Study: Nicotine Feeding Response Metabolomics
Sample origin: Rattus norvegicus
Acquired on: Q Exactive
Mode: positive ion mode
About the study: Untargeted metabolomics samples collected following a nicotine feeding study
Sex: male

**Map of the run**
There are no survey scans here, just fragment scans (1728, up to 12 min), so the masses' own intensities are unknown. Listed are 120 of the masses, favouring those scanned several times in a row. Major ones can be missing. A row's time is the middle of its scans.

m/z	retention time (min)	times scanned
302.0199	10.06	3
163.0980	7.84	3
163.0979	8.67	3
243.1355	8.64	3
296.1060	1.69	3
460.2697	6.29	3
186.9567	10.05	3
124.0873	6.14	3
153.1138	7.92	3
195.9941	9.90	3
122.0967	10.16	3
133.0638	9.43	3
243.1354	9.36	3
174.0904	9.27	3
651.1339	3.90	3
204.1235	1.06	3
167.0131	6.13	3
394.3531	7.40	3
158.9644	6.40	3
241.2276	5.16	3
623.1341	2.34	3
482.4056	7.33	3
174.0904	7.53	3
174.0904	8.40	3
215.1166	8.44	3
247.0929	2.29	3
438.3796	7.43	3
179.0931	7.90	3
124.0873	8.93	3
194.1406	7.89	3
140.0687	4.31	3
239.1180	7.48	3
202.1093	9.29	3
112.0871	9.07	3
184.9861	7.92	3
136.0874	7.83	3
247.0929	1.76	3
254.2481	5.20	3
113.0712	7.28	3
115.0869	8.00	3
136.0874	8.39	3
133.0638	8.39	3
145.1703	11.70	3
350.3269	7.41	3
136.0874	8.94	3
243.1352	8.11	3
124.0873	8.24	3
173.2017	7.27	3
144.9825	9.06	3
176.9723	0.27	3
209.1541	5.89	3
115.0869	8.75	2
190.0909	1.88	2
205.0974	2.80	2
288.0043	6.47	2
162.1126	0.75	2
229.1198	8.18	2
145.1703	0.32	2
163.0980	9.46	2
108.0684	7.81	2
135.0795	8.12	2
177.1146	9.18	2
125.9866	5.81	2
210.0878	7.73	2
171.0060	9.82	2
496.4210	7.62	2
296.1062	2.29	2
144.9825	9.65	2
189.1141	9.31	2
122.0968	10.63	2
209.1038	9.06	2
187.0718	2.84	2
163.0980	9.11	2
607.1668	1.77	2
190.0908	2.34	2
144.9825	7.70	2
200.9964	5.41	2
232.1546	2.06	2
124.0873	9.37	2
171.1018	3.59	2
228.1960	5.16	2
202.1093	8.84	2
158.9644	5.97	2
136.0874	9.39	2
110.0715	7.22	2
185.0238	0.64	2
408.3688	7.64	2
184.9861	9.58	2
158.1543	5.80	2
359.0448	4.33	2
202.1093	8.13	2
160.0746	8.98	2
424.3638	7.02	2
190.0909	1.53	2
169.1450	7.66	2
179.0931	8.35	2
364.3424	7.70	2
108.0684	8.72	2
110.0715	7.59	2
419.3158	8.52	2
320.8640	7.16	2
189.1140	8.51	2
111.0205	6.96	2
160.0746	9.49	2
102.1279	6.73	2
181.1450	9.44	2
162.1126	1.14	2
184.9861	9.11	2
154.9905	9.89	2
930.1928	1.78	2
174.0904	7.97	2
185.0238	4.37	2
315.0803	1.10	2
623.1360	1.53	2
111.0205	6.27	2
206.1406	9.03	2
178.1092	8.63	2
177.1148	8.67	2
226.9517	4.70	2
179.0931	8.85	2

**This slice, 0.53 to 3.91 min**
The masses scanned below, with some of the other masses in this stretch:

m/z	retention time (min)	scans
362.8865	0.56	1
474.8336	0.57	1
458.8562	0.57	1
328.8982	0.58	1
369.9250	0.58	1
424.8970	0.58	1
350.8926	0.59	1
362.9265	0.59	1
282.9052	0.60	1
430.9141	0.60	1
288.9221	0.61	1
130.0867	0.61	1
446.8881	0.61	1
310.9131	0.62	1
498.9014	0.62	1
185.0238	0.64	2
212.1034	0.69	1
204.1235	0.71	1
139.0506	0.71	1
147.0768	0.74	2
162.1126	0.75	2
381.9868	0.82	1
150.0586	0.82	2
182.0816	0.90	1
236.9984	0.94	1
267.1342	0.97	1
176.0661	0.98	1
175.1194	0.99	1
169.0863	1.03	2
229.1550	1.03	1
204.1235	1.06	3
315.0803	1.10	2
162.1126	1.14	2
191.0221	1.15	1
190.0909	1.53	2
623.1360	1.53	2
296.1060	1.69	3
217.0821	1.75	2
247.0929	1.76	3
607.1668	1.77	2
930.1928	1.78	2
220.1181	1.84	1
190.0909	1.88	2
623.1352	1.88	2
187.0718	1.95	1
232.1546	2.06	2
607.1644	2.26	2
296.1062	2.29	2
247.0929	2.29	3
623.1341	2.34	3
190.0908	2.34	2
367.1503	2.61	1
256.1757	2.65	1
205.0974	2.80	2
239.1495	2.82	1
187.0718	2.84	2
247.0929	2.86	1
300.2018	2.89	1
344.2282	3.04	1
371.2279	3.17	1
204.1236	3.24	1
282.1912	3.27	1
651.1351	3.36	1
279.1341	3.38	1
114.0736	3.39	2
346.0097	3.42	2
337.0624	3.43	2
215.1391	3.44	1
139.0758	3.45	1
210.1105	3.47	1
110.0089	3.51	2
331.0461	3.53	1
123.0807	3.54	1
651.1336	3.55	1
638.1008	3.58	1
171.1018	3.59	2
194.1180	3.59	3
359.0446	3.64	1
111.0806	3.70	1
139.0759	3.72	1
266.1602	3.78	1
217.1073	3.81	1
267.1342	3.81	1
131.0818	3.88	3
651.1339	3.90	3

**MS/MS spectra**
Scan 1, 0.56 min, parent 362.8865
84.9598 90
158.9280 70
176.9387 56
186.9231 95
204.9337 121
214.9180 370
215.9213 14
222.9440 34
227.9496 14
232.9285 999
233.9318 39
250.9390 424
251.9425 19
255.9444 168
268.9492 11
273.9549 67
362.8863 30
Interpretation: Reads as inorganic or metal-containing ion.

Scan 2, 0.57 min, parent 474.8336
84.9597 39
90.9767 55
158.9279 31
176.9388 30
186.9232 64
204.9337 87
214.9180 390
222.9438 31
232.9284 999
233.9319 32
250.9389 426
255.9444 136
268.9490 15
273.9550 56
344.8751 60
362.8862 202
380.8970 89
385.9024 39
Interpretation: Reads as inorganic or metal-containing ion.

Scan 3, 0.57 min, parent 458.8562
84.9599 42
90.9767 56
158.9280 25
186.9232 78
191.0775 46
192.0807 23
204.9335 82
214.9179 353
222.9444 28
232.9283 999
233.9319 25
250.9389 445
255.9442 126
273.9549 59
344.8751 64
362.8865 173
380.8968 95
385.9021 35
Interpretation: Reads as inorganic or metal-containing ion.

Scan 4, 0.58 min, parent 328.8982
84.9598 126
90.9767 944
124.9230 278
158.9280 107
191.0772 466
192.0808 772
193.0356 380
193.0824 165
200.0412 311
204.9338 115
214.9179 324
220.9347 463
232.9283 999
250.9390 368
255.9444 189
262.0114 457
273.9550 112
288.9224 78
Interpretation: Reads as inorganic or metal-containing ion.

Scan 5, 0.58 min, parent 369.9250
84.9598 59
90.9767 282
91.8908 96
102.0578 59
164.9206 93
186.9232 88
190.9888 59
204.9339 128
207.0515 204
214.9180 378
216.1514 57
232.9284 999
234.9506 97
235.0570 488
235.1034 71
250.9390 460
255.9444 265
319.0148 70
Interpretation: Reads as inorganic or metal-containing ion.

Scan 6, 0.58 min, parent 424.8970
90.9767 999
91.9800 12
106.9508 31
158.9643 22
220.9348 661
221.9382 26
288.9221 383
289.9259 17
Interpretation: Reads as inorganic or metal-containing ion. A better scan would help confirm this.

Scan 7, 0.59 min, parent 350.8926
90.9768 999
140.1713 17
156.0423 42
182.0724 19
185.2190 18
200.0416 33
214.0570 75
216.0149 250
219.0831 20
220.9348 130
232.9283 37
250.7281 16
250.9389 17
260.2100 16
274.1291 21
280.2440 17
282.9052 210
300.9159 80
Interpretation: Reads as inorganic or metal-containing ion.

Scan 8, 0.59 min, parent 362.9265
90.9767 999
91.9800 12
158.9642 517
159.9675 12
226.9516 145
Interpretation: Reads as salt cluster ion.

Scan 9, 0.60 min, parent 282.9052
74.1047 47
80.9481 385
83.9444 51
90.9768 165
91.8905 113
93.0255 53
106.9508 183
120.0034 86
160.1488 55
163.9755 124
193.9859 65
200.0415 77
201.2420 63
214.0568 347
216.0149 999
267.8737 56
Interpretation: Reads as inorganic or metal-containing ion. A better scan would help confirm this.

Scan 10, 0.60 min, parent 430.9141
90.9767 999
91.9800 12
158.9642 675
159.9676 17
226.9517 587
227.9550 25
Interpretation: Reads as salt cluster ion.

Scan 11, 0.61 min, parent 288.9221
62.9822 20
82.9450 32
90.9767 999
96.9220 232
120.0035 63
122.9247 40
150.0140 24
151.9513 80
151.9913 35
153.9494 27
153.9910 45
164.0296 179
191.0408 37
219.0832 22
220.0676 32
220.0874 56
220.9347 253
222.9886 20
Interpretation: Reads as inorganic or metal-containing ion.

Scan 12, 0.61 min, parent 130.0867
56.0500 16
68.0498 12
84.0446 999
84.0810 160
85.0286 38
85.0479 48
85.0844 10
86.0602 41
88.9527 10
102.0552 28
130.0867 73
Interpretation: Tentatively Pipecolic acid, O=C(O)C1CCCCN1 (C6H11NO2, [M+H]+). Class: Carboxylic acids and derivatives.
Assigned peaks: 84.0446: C4H6NO+; 84.0810: C5H10N+; 86.0602: C4H8NO+; 130.0867: C6H12NO2+ (precursor)
Candidates for C6H11NO2 [M+H]+, with the chance of each: Pipecolic acid, O=C(O)C1CCCCN1 0.67; none of these 0.33

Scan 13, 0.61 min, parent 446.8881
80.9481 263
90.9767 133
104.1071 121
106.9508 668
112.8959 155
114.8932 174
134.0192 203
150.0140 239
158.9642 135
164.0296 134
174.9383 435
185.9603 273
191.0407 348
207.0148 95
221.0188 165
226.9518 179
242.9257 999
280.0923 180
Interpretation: Reads as inorganic or metal-containing ion.

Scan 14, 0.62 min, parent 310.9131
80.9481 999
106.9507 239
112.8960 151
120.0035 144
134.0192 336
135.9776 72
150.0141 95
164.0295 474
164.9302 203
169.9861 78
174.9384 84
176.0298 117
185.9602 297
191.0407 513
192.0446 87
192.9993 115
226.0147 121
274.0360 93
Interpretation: Reads as inorganic or metal-containing ion. A better scan would help confirm this.

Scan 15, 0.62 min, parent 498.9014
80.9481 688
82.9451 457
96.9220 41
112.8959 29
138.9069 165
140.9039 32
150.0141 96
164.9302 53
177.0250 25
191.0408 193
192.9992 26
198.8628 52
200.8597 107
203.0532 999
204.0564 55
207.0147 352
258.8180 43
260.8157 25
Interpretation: Reads as salt cluster ion.

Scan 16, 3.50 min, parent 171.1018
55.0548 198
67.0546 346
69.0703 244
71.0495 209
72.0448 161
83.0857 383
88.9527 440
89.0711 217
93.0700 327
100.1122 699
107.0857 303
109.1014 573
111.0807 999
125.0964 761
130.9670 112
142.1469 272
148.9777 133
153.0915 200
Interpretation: Likely formula C9H14O3 ([M+H]+, ion C9H15O3+).
Assigned peaks: 55.0548: C4H7+; 67.0546: C5H7+; 69.0703: C5H9+; 71.0495: C4H7O+; 83.0857: C6H11+; 93.0700: C7H9+; 107.0857: C8H11+; 109.1014: C8H13+; 111.0807: C7H11O+; 125.0964: C8H13O+; 153.0915: C9H13O2+

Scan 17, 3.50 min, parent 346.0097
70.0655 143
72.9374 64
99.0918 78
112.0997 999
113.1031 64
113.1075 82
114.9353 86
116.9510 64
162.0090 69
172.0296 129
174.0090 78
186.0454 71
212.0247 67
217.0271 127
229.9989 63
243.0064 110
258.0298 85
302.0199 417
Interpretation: Mass differences fit CO2 to 302.0199. Small ions: 113.1075 C6H13N2+, 99.0918 C5H11N2+, 70.0655 C4H8N+. No confident formula. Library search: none.

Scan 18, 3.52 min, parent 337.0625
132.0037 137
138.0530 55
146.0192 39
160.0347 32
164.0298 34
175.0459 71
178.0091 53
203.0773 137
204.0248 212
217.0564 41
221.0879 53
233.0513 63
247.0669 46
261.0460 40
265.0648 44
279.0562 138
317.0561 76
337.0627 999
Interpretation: Mass differences fit HF to 317.0561. No confident formula. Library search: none.

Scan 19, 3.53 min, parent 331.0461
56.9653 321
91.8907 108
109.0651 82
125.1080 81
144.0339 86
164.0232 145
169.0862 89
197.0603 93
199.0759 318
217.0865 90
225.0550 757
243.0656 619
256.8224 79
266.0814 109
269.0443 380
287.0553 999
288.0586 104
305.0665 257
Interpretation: Mass differences fit CO2 to 287.0553. Small ions: 125.1080 C7H13N2+, 109.0651 C7H9O+. No confident formula. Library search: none.

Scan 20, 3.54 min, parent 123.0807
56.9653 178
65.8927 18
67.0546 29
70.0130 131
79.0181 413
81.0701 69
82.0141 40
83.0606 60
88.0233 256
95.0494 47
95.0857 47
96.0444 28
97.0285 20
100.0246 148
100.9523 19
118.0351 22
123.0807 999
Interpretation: Likely formula C8H10O ([M+H]+, ion C8H11O+).

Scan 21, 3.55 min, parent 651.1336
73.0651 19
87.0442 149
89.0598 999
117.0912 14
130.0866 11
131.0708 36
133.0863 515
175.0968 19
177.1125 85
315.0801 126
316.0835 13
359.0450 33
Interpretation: Small ions: 133.0863 C6H13O3+, 89.0598 C4H9O2+, 87.0442 C4H7O2+. Possible markers: 133.0863 (polyethylene glycol unit), 89.0598 (polyethylene glycol unit). Ranked ion formulas (unconfirmed): C32H27O15+ 0.43. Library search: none.

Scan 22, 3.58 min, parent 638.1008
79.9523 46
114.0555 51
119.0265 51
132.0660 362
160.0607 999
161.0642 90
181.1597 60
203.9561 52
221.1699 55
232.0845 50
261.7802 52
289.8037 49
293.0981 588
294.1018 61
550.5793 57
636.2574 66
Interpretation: Small ions: 132.0660 C5H10NO3+, 114.0555 C5H8NO2+. No confident formula. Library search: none.

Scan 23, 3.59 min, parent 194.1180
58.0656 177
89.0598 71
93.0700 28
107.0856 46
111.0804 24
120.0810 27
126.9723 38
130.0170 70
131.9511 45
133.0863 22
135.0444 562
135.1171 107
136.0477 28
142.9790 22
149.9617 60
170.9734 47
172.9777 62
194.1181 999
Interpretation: Ion formula probably C11H16NO2+.
Assigned peaks: 58.0656: C3H8N+; 93.0700: C7H9+; 107.0856: C8H11+; 111.0804: C7H11O+; 120.0810: C8H10N+; 135.0444: C8H7O2+; 135.1171: C10H15+; 194.1181: C11H16NO2+ (precursor)
Candidates for C11H16NO2 [M]+, with the chance of each: (3-carboxyphenyl)methyl-trimethylazanium, C[N+](C)(C)Cc1cccc(C(=O)O)c1 0.47; (4-carboxyphenyl)methyl-trimethylazanium, C[N+](C)(C)Cc1ccc(C(=O)O)cc1 0.05; none of these 0.48

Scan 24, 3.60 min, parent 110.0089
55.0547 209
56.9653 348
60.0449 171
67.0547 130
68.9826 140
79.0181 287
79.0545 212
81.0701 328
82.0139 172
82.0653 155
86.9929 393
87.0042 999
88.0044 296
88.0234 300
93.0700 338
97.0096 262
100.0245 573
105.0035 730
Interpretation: Likely magnesium adduct ion: MgC3H4NO2+. A better scan would help confirm this.

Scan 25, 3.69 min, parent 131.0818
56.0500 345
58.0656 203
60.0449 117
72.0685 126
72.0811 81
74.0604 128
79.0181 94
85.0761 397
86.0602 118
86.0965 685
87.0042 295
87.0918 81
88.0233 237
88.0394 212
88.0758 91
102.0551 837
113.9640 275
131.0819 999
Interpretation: Likely formula C5H10N2O2 ([M+H]+, ion C5H11N2O2+).
Assigned peaks: 56.0500: C3H6N+; 58.0656: C3H8N+; 60.0449: C2H6NO+; 72.0811: C4H10N+; 74.0604: C3H8NO+; 85.0761: C4H9N2+; 86.0602: C4H8NO+; 87.0918: C4H11N2+; 88.0394: C3H6NO2+; 88.0758: C4H10NO+; 102.0551: C4H8NO2+; 131.0819: C5H11N2O2+ (precursor)
Candidates for C5H10N2O2 [M+H]+, with the chance of each: 2-imidazolidin-1-ylacetic acid, O=C(O)CN1CCNC1 0.26; none of these 0.74

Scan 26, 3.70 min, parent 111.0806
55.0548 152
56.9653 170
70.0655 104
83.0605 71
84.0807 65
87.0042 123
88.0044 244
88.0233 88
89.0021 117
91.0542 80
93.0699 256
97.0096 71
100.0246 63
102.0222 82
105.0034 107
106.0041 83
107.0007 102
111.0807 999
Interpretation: Mass differences fit H2O to 93.0699. Small ions: 93.0699 C7H9+, 83.0605 C4H7N2+, 70.0655 C4H8N+, 55.0548 C4H7+. Possible markers: 70.0655 (proline immonium). No confident formula. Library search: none.

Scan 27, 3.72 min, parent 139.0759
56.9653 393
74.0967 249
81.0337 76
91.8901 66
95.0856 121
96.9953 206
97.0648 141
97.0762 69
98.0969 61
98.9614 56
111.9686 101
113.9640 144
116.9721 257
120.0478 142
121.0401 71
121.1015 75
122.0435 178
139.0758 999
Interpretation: Mass differences fit C2H2O to 97.0648, CO2 to 95.0856. Small ions: 97.0762 C5H9N2+, 97.0648 C6H9O+, 95.0856 C7H11+, 81.0337 C5H5O+, 74.0967 C4H12N+. No confident formula. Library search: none.

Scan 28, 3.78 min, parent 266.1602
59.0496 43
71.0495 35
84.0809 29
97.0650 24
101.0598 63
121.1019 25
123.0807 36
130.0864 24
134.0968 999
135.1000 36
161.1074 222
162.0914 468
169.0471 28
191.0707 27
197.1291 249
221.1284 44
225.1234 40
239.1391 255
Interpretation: Ion formula probably C11H24NO6+.
Assigned peaks: 59.0496: C3H7O+; 101.0598: C5H9O2+; 134.0968: C9H12N+; 162.0914: C10H12NO+
Candidates for C11H20O6 [M+NH4]+, with the chance of each: ascr#9, CC(CCC(=O)O)OC1OC(C)C(O)CC1O 0.10; none of these 0.90

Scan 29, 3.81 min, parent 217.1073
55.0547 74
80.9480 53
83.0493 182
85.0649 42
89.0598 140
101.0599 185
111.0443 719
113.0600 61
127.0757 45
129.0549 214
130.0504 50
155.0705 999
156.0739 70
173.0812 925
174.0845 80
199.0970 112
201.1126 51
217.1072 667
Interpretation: Tentatively Lactone G (AA-DEG), O=C1CCCCC(=O)OCCOCCO1 (C10H16O5, [M+H]+).
Assigned peaks: 55.0547: C4H7+; 83.0493: C5H7O+; 85.0649: C5H9O+; 89.0598: C4H9O2+; 101.0599: C5H9O2+; 111.0443: C6H7O2+; 113.0600: C6H9O2+; 127.0757: C7H11O2+; 129.0549: C6H9O3+; 155.0705: C8H11O3+; 173.0812: C8H13O4+; 199.0970: C10H15O4+; 217.1072: C10H17O5+ (precursor)
Candidates for C10H16O5 [M+H]+, with the chance of each: Lactone G (AA-DEG), O=C1CCCCC(=O)OCCOCCO1 0.62; none of these 0.38

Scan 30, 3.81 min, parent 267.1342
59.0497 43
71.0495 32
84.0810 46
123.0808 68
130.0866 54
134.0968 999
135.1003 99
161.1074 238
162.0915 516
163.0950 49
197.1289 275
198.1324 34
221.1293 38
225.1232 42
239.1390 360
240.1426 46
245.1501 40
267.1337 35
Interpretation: Likely formula C13H18N2O4 ([M+H]+, ion C13H19N2O4+). Class: Carboxylic acids and derivatives.
Assigned peaks: 59.0497: C3H7O+; 84.0810: C5H10N+; 123.0808: C8H11O+; 130.0866: C6H12NO2+; 134.0968: C9H12N+; 161.1074: C10H13N2+; 162.0915: C10H12NO+; 197.1289: C10H17N2O2+; 225.1232: C11H17N2O3+; 239.1390: C12H19N2O3+; 267.1337: C13H19N2O4+ (precursor)
Candidates for C13H18N2O4 [M+H]+, with the chance of each: CC(=O)NC(CCCCn1cccc1C=O)C(=O)O (in silico) 0.19; none of these 0.81

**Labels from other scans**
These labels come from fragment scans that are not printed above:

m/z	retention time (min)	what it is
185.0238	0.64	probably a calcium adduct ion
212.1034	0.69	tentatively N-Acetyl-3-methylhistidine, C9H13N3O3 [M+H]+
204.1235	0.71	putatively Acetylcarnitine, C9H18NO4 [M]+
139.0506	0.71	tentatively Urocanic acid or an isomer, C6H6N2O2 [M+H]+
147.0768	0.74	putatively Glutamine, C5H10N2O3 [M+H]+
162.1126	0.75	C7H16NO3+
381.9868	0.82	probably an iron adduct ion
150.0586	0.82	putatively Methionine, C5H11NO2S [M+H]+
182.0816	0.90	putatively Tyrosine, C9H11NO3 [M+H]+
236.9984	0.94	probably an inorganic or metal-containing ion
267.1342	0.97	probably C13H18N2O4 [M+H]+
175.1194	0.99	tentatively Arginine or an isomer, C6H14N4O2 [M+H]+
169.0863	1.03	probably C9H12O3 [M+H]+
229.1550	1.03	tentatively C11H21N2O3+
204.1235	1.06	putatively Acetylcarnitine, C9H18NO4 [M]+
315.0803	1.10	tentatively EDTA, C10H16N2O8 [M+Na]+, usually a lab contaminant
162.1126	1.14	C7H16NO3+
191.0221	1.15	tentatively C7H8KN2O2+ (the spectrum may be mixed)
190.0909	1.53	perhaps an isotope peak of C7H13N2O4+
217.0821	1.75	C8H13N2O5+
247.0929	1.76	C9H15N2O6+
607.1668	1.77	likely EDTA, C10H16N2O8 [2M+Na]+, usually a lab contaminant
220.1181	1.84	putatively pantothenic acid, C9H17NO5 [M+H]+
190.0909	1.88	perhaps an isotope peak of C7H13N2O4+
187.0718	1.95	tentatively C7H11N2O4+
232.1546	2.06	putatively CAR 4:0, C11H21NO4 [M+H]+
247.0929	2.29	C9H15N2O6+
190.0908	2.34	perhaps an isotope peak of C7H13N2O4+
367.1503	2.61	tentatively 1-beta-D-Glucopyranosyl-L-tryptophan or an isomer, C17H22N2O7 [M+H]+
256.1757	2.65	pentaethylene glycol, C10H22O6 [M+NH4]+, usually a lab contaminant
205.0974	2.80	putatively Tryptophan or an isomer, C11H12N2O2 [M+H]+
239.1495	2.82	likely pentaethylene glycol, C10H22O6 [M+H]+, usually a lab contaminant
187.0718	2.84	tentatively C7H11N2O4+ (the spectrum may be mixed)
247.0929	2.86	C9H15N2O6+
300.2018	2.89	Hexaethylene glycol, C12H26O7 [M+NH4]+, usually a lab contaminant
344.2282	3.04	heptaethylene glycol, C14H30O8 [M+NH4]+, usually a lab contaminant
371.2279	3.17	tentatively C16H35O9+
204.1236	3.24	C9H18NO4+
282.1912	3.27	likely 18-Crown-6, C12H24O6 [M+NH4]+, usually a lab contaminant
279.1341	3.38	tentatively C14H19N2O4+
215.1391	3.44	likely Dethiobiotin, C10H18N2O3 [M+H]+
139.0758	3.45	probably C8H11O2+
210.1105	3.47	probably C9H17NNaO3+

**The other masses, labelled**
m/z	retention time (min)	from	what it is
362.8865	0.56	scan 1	probably an inorganic or metal-containing ion
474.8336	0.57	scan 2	probably an inorganic or metal-containing ion
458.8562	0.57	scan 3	probably an inorganic or metal-containing ion
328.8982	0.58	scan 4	probably an inorganic or metal-containing ion
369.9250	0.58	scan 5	probably an inorganic or metal-containing ion
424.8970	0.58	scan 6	probably an inorganic or metal-containing ion
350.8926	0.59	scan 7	probably an inorganic or metal-containing ion
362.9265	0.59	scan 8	probably a salt cluster ion
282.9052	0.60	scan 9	probably an inorganic or metal-containing ion
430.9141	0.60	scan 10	probably a salt cluster ion
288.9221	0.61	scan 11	probably an inorganic or metal-containing ion
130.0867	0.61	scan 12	tentatively Pipecolic acid, C6H11NO2 [M+H]+
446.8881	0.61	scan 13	probably an inorganic or metal-containing ion
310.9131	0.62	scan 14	probably an inorganic or metal-containing ion
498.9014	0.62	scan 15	probably a salt cluster ion
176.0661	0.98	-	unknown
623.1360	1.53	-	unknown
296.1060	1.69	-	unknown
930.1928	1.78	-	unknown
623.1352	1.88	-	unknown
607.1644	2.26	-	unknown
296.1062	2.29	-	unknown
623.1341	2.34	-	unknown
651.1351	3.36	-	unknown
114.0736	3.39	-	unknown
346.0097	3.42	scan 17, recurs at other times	unknown (perhaps background, or a peak's tail)
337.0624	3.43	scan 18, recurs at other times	unknown (perhaps background, or a peak's tail)
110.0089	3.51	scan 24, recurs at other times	probably a magnesium adduct ion (perhaps background, or a peak's tail)
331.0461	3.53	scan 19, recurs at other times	unknown (perhaps background, or a peak's tail)
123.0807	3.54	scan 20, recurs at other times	probably C8H10O [M+H]+ (perhaps background, or a peak's tail)
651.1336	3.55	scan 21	unknown
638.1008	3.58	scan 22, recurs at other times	unknown (perhaps background, or a peak's tail)
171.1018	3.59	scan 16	probably C9H14O3 [M+H]+
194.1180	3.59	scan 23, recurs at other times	tentatively C11H16NO2+ (perhaps background, or a peak's tail)
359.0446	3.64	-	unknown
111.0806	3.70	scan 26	unknown
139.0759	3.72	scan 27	unknown
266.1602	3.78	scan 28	tentatively C11H24NO6+
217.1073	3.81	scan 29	tentatively Lactone G (AA-DEG), C10H16O5 [M+H]+, usually a lab contaminant
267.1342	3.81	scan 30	probably C13H18N2O4 [M+H]+
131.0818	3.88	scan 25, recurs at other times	probably C5H10N2O2 [M+H]+ (perhaps background, or a peak's tail)
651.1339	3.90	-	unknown